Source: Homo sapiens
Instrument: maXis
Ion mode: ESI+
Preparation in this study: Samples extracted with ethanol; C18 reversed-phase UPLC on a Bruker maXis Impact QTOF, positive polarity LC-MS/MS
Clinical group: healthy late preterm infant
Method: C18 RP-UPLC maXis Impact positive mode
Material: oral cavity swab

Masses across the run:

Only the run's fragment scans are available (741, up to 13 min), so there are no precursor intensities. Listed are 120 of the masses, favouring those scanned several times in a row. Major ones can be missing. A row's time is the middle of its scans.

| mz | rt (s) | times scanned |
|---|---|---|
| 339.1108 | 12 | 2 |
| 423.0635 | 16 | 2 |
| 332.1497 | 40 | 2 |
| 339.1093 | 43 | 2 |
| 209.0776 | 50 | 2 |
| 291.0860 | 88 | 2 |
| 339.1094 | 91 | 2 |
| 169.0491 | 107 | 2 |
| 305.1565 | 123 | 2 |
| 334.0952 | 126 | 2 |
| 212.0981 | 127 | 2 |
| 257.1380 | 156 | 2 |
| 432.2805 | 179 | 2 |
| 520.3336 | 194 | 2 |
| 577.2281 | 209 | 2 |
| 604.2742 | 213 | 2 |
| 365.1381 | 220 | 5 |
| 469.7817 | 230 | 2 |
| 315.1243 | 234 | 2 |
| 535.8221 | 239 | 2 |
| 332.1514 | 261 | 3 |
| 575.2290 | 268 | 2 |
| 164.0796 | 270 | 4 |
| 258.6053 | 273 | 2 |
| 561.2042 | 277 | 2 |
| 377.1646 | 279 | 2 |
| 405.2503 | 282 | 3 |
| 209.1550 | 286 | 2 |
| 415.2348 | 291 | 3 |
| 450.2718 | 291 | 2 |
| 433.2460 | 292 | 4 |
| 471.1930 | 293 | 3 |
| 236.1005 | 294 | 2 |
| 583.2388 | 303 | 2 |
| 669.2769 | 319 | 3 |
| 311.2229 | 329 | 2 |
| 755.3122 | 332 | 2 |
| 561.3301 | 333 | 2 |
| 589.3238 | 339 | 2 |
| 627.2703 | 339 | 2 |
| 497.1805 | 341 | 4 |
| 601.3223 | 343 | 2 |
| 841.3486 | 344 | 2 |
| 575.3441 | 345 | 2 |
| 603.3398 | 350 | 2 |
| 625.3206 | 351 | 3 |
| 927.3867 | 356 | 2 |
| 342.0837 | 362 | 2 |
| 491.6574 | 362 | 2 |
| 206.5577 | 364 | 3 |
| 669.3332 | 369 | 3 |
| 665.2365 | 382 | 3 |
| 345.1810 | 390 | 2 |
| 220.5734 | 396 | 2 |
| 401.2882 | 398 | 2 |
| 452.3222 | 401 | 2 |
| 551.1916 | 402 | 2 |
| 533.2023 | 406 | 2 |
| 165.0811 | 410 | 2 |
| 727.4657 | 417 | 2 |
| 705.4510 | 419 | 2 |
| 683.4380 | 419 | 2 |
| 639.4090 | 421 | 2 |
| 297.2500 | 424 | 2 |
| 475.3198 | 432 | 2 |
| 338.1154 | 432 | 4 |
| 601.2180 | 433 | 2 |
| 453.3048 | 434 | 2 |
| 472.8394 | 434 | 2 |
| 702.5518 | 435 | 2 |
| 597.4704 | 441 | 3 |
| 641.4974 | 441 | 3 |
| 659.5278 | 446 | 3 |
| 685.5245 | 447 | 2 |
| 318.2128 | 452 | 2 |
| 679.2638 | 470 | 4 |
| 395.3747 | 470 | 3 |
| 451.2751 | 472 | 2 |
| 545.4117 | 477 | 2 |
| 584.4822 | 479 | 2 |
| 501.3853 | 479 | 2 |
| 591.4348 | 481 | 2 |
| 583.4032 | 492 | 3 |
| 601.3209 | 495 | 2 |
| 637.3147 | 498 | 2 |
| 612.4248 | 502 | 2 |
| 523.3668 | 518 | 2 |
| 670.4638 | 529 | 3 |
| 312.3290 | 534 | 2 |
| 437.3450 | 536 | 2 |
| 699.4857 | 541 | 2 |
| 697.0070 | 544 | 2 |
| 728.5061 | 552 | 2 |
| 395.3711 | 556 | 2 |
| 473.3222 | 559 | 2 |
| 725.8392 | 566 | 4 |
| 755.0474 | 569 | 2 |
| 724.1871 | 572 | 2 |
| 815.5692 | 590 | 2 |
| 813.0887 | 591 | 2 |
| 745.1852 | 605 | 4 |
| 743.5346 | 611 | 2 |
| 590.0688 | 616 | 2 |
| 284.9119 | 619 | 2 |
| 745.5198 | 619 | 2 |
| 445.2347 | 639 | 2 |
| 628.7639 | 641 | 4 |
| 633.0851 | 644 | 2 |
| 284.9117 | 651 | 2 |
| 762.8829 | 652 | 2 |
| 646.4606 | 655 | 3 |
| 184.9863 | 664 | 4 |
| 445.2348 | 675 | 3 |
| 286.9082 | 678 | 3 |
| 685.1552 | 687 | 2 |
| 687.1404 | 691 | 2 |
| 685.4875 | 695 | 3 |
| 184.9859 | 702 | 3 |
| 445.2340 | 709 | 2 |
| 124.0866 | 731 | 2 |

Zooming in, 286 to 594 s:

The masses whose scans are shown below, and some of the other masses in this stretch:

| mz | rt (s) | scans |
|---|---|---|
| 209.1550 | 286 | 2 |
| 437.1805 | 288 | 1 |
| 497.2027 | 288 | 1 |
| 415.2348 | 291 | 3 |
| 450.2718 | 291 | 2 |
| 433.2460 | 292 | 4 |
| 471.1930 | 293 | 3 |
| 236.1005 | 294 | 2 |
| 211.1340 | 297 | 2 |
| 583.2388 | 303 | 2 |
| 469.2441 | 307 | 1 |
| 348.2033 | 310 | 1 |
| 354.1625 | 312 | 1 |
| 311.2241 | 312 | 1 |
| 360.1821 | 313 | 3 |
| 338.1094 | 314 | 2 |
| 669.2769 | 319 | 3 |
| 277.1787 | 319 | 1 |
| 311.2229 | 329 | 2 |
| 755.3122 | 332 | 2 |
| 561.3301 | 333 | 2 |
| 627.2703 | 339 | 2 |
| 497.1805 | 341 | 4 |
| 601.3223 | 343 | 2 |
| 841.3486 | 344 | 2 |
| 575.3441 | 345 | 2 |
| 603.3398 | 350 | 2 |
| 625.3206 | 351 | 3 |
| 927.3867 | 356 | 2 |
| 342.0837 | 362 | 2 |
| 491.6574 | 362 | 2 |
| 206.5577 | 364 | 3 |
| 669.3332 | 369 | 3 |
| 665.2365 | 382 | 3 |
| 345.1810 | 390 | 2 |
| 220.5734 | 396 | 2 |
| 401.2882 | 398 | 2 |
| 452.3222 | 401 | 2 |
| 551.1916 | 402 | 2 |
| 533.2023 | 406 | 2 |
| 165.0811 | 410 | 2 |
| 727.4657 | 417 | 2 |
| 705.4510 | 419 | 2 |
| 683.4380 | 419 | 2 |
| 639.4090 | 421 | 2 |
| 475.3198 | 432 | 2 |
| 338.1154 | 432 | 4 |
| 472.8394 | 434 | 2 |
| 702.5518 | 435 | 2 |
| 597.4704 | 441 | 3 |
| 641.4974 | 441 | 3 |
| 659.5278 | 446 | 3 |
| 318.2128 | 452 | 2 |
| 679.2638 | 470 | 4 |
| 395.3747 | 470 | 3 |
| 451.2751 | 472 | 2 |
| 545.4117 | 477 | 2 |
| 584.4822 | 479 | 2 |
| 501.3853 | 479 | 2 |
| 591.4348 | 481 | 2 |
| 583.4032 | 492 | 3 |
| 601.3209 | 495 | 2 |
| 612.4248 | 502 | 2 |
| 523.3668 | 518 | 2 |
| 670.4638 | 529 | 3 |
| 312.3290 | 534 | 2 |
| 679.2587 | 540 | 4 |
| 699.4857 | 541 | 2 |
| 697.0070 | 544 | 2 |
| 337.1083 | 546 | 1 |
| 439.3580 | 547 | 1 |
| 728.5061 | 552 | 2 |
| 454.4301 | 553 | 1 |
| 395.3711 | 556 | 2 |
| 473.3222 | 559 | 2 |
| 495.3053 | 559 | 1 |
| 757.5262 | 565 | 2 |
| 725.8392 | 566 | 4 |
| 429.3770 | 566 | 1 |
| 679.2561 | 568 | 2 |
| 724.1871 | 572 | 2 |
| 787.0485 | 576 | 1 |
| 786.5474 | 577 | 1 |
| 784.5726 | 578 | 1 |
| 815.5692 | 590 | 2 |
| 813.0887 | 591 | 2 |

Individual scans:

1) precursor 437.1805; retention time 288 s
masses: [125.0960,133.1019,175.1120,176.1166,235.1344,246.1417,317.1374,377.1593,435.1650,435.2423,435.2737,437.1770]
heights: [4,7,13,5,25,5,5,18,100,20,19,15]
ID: Ion C20H30NaO9+, likely [M+Na]+ of C20H30O9; structure open.

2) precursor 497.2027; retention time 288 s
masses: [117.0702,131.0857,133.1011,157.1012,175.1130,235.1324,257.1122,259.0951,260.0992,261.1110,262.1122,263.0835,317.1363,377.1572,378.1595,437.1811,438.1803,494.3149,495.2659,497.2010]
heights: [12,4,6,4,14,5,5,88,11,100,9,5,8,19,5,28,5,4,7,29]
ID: Best ion formula, uncertain: C22H34NaO11+. This scan alone may not settle the call. (p = 0.74).
Peaks:
- 497.2010 = C22H34NaO11+ (precursor)
- 317.1363 = C16H22NaO5+
- 257.1122 = C14H18NaO3+
- 175.1130 = C12H15O+
- 157.1012 = C12H13+
- 133.1011 = C10H13+
- 131.0857 = C10H11+
- 117.0702 = C9H9+

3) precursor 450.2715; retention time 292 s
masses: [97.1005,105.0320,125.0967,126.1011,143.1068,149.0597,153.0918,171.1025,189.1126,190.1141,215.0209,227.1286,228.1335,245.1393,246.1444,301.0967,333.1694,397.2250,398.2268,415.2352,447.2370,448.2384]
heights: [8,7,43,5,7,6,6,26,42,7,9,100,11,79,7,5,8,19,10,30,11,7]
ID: Best ion formula, uncertain: C21H40NO9+.
Peaks:
- 415.2352 = C21H35O8+ loss of H2O + NH3
- 397.2250 = C21H33O7+ loss of 2 H2O + NH3
- 333.1694 = C19H25O5+
- 245.1393 = C12H21O5+
- 227.1286 = C12H19O4+
- 189.1126 = C9H17O4+
- 171.1025 = C9H15O3+
- 153.0918 = C9H13O2+
- 149.0597 = C9H9O2+
- 143.1068 = C8H15O2+
- 125.0967 = C8H13O+
- 105.0320 = C7H5O+
- 97.1005 = C7H13+

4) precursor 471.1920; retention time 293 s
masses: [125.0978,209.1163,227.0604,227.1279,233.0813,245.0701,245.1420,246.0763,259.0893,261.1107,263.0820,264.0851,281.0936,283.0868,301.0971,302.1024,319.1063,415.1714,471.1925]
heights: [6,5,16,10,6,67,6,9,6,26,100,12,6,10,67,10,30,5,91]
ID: Tentative formulas, best first: C28H27N2O5+, score 0.08.

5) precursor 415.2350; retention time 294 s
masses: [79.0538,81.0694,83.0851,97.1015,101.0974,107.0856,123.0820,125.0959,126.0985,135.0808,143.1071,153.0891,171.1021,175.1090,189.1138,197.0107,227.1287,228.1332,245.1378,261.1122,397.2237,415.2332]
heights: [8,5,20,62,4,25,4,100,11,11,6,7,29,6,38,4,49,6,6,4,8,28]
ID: Best ion formula, uncertain: C21H35O8+. (p = 0.67).
Peaks:
- 415.2332 = C21H35O8+ (precursor)
- 397.2237 = C21H33O7+ loss of H2O
- 245.1378 = C12H21O5+
- 227.1287 = C12H19O4+
- 189.1138 = C9H17O4+
- 171.1021 = C9H15O3+
- 153.0891 = C9H13O2+
- 143.1071 = C8H15O2+
- 135.0808 = C9H11O+
- 125.0959 = C8H13O+
- 123.0820 = C8H11O+
- 107.0856 = C8H11+
- 101.0974 = C6H13O+
- 97.1015 = C7H13+
- 83.0851 = C6H11+
- 81.0694 = C6H9+
- 79.0538 = C6H7+

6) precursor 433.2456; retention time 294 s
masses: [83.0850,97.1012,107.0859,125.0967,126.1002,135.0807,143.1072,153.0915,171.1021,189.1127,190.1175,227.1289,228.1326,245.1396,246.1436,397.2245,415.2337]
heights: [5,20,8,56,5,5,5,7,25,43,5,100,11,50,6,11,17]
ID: Probably not a sample metabolite as such: magnesium adduct ion, MgC18H39N3O5S+. (p = 0.54)

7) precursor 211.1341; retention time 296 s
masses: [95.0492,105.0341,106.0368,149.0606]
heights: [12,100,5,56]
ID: Ion C12H19O3+, likely [M+H]+ of C12H18O3; structure open. This scan alone may not settle the call. (p = 0.71).
Peaks:
- 149.0606 = C9H9O2+
- 105.0341 = C7H5O+
- 95.0492 = C6H7O+

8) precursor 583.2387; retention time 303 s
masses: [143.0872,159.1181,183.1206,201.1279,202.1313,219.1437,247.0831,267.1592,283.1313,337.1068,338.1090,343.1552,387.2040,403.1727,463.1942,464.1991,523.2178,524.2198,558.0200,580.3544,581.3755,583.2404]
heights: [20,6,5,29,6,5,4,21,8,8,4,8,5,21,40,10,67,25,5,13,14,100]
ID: Best ion formula, uncertain: C26H40NaO13+. This scan alone may not settle the call. (p = 0.70).
Peaks:
- 583.2404 = C26H40NaO13+ (precursor)
- 403.1727 = C20H28NaO7+
- 387.2040 = C19H31O8+
- 343.1552 = C13H27O10+
- 337.1068 = C11H22NaO10+
- 247.0831 = C10H15O7+
- 201.1279 = C14H17O+
- 159.1181 = C12H15+
- 143.0872 = C11H11+

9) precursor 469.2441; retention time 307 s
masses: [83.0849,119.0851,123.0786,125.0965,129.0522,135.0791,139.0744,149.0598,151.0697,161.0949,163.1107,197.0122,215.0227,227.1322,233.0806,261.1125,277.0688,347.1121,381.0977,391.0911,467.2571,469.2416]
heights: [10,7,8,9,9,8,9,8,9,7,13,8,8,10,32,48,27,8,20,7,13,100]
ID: Best ion formula, uncertain: C22H38NaO9+. Another ion of the same compound would help confirm this.

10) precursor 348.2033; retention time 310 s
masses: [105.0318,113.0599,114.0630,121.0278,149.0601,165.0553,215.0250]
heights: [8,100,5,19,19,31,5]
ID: Likely Tetraethylene glycol dimethacrylate, C=C(C)C(=O)OCCOCCOCCOCCOC(=O)C(=C)C (C16H26O7, [M+NH4]+). (p = 0.76).
Peaks:
- 165.0553 = C9H9O3+
- 149.0601 = C9H9O2+
- 121.0278 = C7H5O2+
- 113.0599 = C6H9O2+ from *CCOC(=O)C(=C)C
- 105.0318 = C7H5O+
Candidates for C16H26O7 [M+NH4]+, with the chance of each:
- Tetraethylene glycol dimethacrylate, C=C(C)C(=O)OCCOCCOCCOCCOC(=O)C(=C)C (76%)
- something else (24%)

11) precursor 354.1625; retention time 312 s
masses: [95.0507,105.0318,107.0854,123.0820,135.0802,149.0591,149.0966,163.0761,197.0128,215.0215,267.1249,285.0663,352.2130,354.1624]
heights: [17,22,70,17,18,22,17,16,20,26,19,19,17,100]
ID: By mass alone: 123.0820 C8H11O+, 95.0507 C6H7O+.

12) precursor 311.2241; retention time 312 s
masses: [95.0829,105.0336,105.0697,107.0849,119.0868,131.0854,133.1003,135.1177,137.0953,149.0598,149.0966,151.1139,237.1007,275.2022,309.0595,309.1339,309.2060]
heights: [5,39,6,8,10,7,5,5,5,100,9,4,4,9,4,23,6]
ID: Best ion formula, uncertain: C18H31O4+. (p = 0.74).
Peaks:
- 275.2022 = C18H27O2+ loss of 2 H2O
- 149.0966 = C10H13O+
- 149.0598 = C9H9O2+
- 137.0953 = C9H13O+
- 135.1177 = C10H15+
- 133.1003 = C10H13+
- 131.0854 = C10H11+
- 119.0868 = C9H11+
- 107.0849 = C8H11+
- 105.0697 = C8H9+
- 105.0336 = C7H5O+

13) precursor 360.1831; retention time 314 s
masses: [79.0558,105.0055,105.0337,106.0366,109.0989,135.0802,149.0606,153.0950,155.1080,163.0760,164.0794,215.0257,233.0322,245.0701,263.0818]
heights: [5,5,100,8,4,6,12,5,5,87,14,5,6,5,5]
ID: Tentatively Di(propylene glycol) dibenzoate, CC(COCC(C)OC(=O)c1ccccc1)OC(=O)c1ccccc1 (C20H22O5, [M+NH4]+). (p = 0.61). Class: Benzene and substituted derivatives.
Peaks:
- 163.0760 = C10H11O2+
- 155.1080 = C9H15O2+
- 149.0606 = C9H9O2+
- 135.0802 = C9H11O+
- 105.0337 = C7H5O+
- 79.0558 = C6H7+
Candidates for C20H22O5 [M+NH4]+, with the chance of each:
- Di(propylene glycol) dibenzoate, CC(COCC(C)OC(=O)c1ccccc1)OC(=O)c1ccccc1 (61%)
- 2-(2-benzoyloxypropoxy)propyl benzoate, CC(COC(=O)c1ccccc1)OCC(C)OC(=O)c1ccccc1 (14%)
- 2-(1-benzoyloxypropan-2-yloxy)propyl benzoate, CC(COC(=O)c1ccccc1)OC(C)COC(=O)c1ccccc1 (6%)
- 3-(3-benzoyloxypropoxy)propyl benzoate, O=C(OCCCOCCCOC(=O)c1ccccc1)c1ccccc1 (4%)
- something else (15%)

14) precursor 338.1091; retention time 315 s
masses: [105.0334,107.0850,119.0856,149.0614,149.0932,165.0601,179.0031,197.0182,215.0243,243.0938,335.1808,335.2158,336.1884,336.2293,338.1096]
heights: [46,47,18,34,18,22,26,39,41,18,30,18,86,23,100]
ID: Best ion formula, uncertain: C18H18NaO5+. What was isolated is the M+1 isotope of that ion.

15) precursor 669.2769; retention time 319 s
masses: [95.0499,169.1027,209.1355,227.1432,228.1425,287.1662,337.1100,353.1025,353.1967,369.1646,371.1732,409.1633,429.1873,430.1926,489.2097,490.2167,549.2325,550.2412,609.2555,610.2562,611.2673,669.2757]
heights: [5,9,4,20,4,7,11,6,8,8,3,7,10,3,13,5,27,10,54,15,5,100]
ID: Best ion formula, uncertain: C30H46NaO15+. (p = 0.69).
Peaks:
- 669.2757 = C30H46NaO15+ (precursor)
- 489.2097 = C24H34NaO9+
- 429.1873 = C22H30NaO7+
- 409.1633 = C15H30NaO11+
- 371.1732 = C18H27O8+
- 369.1646 = C20H26NaO5+
- 287.1662 = C18H23O3+
- 227.1432 = C16H19O+
- 209.1355 = C9H21O5+
- 169.1027 = C13H13+
- 95.0499 = C6H7O+

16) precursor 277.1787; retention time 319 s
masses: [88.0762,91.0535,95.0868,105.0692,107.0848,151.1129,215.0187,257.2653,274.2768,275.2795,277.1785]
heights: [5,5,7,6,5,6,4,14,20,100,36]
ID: Ion formula C15H26NaO3+; adduct and structure open. Some main peaks are unassigned, so the spectrum may be mixed.

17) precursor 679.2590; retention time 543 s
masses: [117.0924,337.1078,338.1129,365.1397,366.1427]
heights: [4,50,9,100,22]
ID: Tentative formulas, best first: C33H43O15+, score 0.51; C31H44NaO15+, score 0.14. The first would be C33H42O15 as [M+H]+. Under C33H43O15+: peaks explained: 337.1078 C20H17O5+, 117.0924 C6H13O2+.

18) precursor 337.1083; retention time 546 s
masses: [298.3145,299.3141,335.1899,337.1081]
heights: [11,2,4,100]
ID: Best ion formula, uncertain: C18H18NaO5+. This scan alone may not settle the call.

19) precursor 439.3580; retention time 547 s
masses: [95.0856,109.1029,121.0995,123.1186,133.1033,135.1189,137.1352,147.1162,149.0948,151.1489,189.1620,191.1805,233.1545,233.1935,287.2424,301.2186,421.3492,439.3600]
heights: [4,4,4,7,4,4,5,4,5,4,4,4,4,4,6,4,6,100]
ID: Ion formula C30H47O2+; adduct and structure open. This scan alone may not settle the call. (p = 0.97).
Peaks:
- 439.3600 = C30H47O2+ (precursor)
- 421.3492 = C30H45O+ loss of H2O
- 301.2186 = C20H29O2+
- 233.1545 = C15H21O2+
- 191.1805 = C14H23+
- 189.1620 = C14H21+
- 151.1489 = C11H19+
- 149.0948 = C10H13O+
- 147.1162 = C11H15+
- 121.0995 = C9H13+
- 109.1029 = C8H13+
- 95.0856 = C7H11+

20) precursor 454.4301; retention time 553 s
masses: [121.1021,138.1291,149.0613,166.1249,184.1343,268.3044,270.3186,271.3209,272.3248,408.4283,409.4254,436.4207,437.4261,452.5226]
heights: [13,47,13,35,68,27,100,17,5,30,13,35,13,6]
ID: Ion formula C28H56NO3+; adduct and structure open. This scan alone may not settle the call.

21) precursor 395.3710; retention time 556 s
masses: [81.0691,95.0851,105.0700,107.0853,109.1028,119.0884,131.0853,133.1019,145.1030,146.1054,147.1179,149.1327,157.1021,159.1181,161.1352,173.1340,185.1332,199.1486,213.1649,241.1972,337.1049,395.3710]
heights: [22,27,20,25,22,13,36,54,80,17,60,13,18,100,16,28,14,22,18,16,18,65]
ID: Ion C29H47+, likely [M+H-2H2O]+ of C29H50O2; structure open. (p = 0.90). Class: Steroids and steroid derivatives.
Peaks:
- 395.3710 = C29H47+ (precursor)
- 241.1972 = C18H25+
- 213.1649 = C16H21+
- 199.1486 = C15H19+
- 185.1332 = C14H17+
- 173.1340 = C13H17+
- 159.1181 = C12H15+
- 157.1021 = C12H13+
- 149.1327 = C11H17+
- 147.1179 = C11H15+
- 133.1019 = C10H13+
- 131.0853 = C10H11+
- 109.1028 = C8H13+
- 107.0853 = C8H11+
- 105.0700 = C8H9+
- 95.0851 = C7H11+
- 81.0691 = C6H9+

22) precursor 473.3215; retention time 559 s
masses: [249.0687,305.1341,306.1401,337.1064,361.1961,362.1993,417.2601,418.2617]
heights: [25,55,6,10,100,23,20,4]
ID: Ion C29H46O3P+, likely [M+H]+ of C29H45O3P; structure open.

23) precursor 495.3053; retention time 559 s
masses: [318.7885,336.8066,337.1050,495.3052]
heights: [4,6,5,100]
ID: Appears at about the same time as scan 22, and together they fit one molecule, C29H45O3P, as [M+H]+ there and [M+Na]+ here. So this ion is probably C29H45NaO3P+.

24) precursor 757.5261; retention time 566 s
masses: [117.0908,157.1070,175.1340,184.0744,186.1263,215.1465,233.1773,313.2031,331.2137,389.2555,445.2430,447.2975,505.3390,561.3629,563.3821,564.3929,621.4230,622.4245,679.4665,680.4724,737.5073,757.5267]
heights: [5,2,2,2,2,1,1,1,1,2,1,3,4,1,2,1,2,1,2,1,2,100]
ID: Best ion formula, uncertain: C42H75N2NaO6P+. Another ion of the same compound would help confirm this. (p = 0.87).
Peaks:
- 757.5267 = C42H75N2NaO6P+ (precursor)
- 117.0908 = C6H13O2+

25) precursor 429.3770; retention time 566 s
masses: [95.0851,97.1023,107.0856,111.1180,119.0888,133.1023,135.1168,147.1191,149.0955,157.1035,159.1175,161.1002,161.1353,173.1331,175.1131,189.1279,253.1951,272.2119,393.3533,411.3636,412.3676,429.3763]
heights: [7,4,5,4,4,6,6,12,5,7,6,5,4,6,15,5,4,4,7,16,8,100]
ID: Ion C29H49O2+, likely [M+H]+ of C29H48O2; structure open. This scan alone may not settle the call. (p = 0.83).
Peaks:
- 429.3763 = C29H49O2+ (precursor)
- 411.3636 = C29H47O+ loss of H2O
- 393.3533 = C29H45+ loss of 2 H2O
- 189.1279 = C13H17O+
- 175.1131 = C12H15O+
- 173.1331 = C13H17+
- 159.1175 = C12H15+
- 149.0955 = C10H13O+
- 135.1168 = C10H15+
- 133.1023 = C10H13+
- 111.1180 = C8H15+
- 107.0856 = C8H11+
- 97.1023 = C7H13+
- 95.0851 = C7H11+
Candidates for C29H48O2 [M+H]+, with the chance of each:
- CCC(CCC(C)C1CCC2C3C(=O)C=C4CC(O)CCC4(C)C3CCC12C)C(C)C (27%)
- CCC(CCC(C)C1CCC2C3C(C=O)=C4CC(O)CCC4(C)C3CCC12C)C(C)C (8%)
- Stigmastane-3,6-dione, CCC(CCC(C)C1CCC2C3CC(=O)C4CC(=O)CCC4(C)C3CCC12C)C(C)C (4%)
- CCC(CCC(C)C1CCC2C3C(=O)C(=O)C4CCCCC4(C)C3CCC12C)C(C)C (3%)
- something else (58%)

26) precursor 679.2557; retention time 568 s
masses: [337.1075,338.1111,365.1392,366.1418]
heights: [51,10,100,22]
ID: Tentative formulas, best first: C33H43O15+, score 0.16; C40H39O10+, score 0.09.

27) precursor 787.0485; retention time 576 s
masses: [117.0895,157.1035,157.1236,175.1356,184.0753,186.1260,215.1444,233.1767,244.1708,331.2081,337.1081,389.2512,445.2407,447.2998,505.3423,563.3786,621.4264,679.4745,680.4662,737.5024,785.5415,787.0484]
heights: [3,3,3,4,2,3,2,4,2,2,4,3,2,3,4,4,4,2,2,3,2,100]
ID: By mass alone: 157.1236 C9H17O2+.

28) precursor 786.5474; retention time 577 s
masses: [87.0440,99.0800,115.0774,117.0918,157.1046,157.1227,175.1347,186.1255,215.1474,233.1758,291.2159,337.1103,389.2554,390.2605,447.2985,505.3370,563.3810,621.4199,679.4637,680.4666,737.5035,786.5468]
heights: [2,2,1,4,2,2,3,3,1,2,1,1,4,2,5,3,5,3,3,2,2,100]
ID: Likely the lipid PC O-36:6 (C44H78NO7P, [M+Na]+). Another ion of the same compound would help confirm this. (p = 0.74).
Peaks:
- 786.5468 = C44H78NNaO7P+ (precursor)
- 233.1758 = C12H25O4+
- 157.1227 = C9H17O2+
- 117.0918 = C6H13O2+
- 99.0800 = C6H11O+
- 87.0440 = C4H7O2+

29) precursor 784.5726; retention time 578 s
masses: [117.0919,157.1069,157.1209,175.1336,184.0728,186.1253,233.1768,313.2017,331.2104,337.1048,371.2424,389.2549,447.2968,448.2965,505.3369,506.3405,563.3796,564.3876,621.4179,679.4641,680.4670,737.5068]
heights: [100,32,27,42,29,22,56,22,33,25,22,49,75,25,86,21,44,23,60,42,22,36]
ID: Best ion formula, uncertain: C44H83NO6PS+. This scan alone may not settle the call.

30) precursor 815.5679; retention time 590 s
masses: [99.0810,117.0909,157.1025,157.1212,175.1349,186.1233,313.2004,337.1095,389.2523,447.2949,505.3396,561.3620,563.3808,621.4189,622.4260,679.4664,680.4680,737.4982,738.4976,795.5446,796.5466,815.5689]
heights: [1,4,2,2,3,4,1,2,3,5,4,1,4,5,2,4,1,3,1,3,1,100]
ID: Unassigned.

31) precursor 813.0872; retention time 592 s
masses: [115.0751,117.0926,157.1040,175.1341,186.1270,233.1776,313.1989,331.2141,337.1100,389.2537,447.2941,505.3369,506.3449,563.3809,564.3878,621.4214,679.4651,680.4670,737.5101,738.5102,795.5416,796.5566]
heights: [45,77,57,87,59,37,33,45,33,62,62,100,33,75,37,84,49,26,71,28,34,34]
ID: By mass alone: 117.0926 C6H13O2+.

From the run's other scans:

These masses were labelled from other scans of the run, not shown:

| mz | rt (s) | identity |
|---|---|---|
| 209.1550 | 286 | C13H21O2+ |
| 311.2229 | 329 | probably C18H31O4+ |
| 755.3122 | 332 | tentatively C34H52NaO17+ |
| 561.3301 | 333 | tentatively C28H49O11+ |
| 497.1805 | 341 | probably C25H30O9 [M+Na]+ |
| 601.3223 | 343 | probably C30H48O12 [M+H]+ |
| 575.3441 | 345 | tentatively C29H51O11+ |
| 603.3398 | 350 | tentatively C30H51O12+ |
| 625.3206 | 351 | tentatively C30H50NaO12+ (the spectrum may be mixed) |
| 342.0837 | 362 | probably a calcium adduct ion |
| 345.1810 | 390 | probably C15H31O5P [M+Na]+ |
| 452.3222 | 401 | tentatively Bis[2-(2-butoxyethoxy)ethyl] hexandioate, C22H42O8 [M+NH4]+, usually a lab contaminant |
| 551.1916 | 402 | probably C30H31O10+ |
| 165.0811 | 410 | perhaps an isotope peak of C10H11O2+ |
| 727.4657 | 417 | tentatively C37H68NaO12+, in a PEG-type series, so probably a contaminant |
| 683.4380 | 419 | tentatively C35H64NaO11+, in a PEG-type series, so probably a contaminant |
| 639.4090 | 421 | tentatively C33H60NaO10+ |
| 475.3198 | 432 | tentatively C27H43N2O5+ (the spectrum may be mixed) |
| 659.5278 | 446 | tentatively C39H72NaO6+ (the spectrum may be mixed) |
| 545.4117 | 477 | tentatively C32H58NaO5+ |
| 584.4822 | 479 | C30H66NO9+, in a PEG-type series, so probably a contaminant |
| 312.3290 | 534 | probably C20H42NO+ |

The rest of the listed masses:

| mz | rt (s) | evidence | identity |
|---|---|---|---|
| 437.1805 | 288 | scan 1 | probably C20H30O9 [M+Na]+ |
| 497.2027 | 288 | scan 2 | tentatively C22H34NaO11+ |
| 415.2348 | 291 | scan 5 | tentatively C21H35O8+ |
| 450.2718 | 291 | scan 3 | tentatively C21H40NO9+ |
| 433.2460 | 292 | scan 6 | probably a magnesium adduct ion |
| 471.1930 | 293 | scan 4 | unknown |
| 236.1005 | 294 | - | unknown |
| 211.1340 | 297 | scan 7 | probably C12H18O3 [M+H]+ |
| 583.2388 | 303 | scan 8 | tentatively C26H40NaO13+ |
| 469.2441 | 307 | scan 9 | tentatively C22H38NaO9+ |
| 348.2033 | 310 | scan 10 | likely Tetraethylene glycol dimethacrylate, C16H26O7 [M+NH4]+, usually a lab contaminant |
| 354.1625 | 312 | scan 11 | unknown |
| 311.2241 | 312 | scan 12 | tentatively C18H31O4+ |
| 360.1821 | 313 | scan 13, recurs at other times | tentatively Di(propylene glycol) dibenzoate, C20H22O5 [M+NH4]+, usually a lab contaminant (perhaps background, or a peak's tail) |
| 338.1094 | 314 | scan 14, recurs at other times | perhaps an isotope peak of C18H18NaO5+ (perhaps background, or a peak's tail) |
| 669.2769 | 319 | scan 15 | tentatively C30H46NaO15+ |
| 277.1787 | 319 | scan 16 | probably C15H26NaO3+ (the spectrum may be mixed) |
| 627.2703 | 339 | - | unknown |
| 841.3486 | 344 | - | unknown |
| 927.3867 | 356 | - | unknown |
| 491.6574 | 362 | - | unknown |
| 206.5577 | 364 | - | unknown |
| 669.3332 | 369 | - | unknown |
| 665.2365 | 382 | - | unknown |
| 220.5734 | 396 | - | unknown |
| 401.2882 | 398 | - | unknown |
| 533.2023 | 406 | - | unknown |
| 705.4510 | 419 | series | probably an ethoxylated polymer, in a series with steps of C2H4O |
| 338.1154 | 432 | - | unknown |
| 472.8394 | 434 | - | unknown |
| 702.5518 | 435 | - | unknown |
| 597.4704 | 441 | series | probably an ethoxylated polymer, in a series with steps of C2H4O |
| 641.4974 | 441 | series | probably an ethoxylated polymer, in a series with steps of C2H4O |
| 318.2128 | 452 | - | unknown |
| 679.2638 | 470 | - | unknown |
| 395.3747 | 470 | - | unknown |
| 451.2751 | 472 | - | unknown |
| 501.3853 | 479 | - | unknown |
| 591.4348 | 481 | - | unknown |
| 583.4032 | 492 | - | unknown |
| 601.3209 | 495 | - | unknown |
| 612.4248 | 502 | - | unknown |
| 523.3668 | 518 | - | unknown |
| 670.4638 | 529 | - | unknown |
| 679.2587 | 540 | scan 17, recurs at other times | unknown (perhaps background, or a peak's tail) |
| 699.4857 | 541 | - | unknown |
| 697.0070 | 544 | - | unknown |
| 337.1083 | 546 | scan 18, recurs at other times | tentatively C18H18NaO5+ (perhaps background, or a peak's tail) |
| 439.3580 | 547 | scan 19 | probably C30H47O2+ |
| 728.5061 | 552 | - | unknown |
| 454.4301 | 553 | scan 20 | probably C28H56NO3+ |
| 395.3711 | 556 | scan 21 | probably C29H50O2 [M+H-2H2O]+ |
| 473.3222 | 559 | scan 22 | probably C29H45O3P [M+H]+ |
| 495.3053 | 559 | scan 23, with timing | probably [M+Na]+ of the molecule that gives 473.3222 (C29H45O3P) |
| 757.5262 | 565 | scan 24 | tentatively C42H75N2NaO6P+ |
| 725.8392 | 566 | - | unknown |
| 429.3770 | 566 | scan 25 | probably C29H48O2 [M+H]+ |
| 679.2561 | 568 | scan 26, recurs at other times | unknown (perhaps background, or a peak's tail) |
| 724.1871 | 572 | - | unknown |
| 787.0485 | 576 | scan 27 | unknown |
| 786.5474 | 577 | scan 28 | likely PC O-36:6, C44H78NO7P [M+Na]+ |
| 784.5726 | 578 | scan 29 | tentatively C44H83NO6PS+ |
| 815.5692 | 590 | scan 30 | unknown |
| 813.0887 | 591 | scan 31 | unknown |

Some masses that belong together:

- At 559 s, 2 masses probably come from one molecule, C29H45O3P: 473.3222 [M+H]+ and 495.3053 [M+Na]+.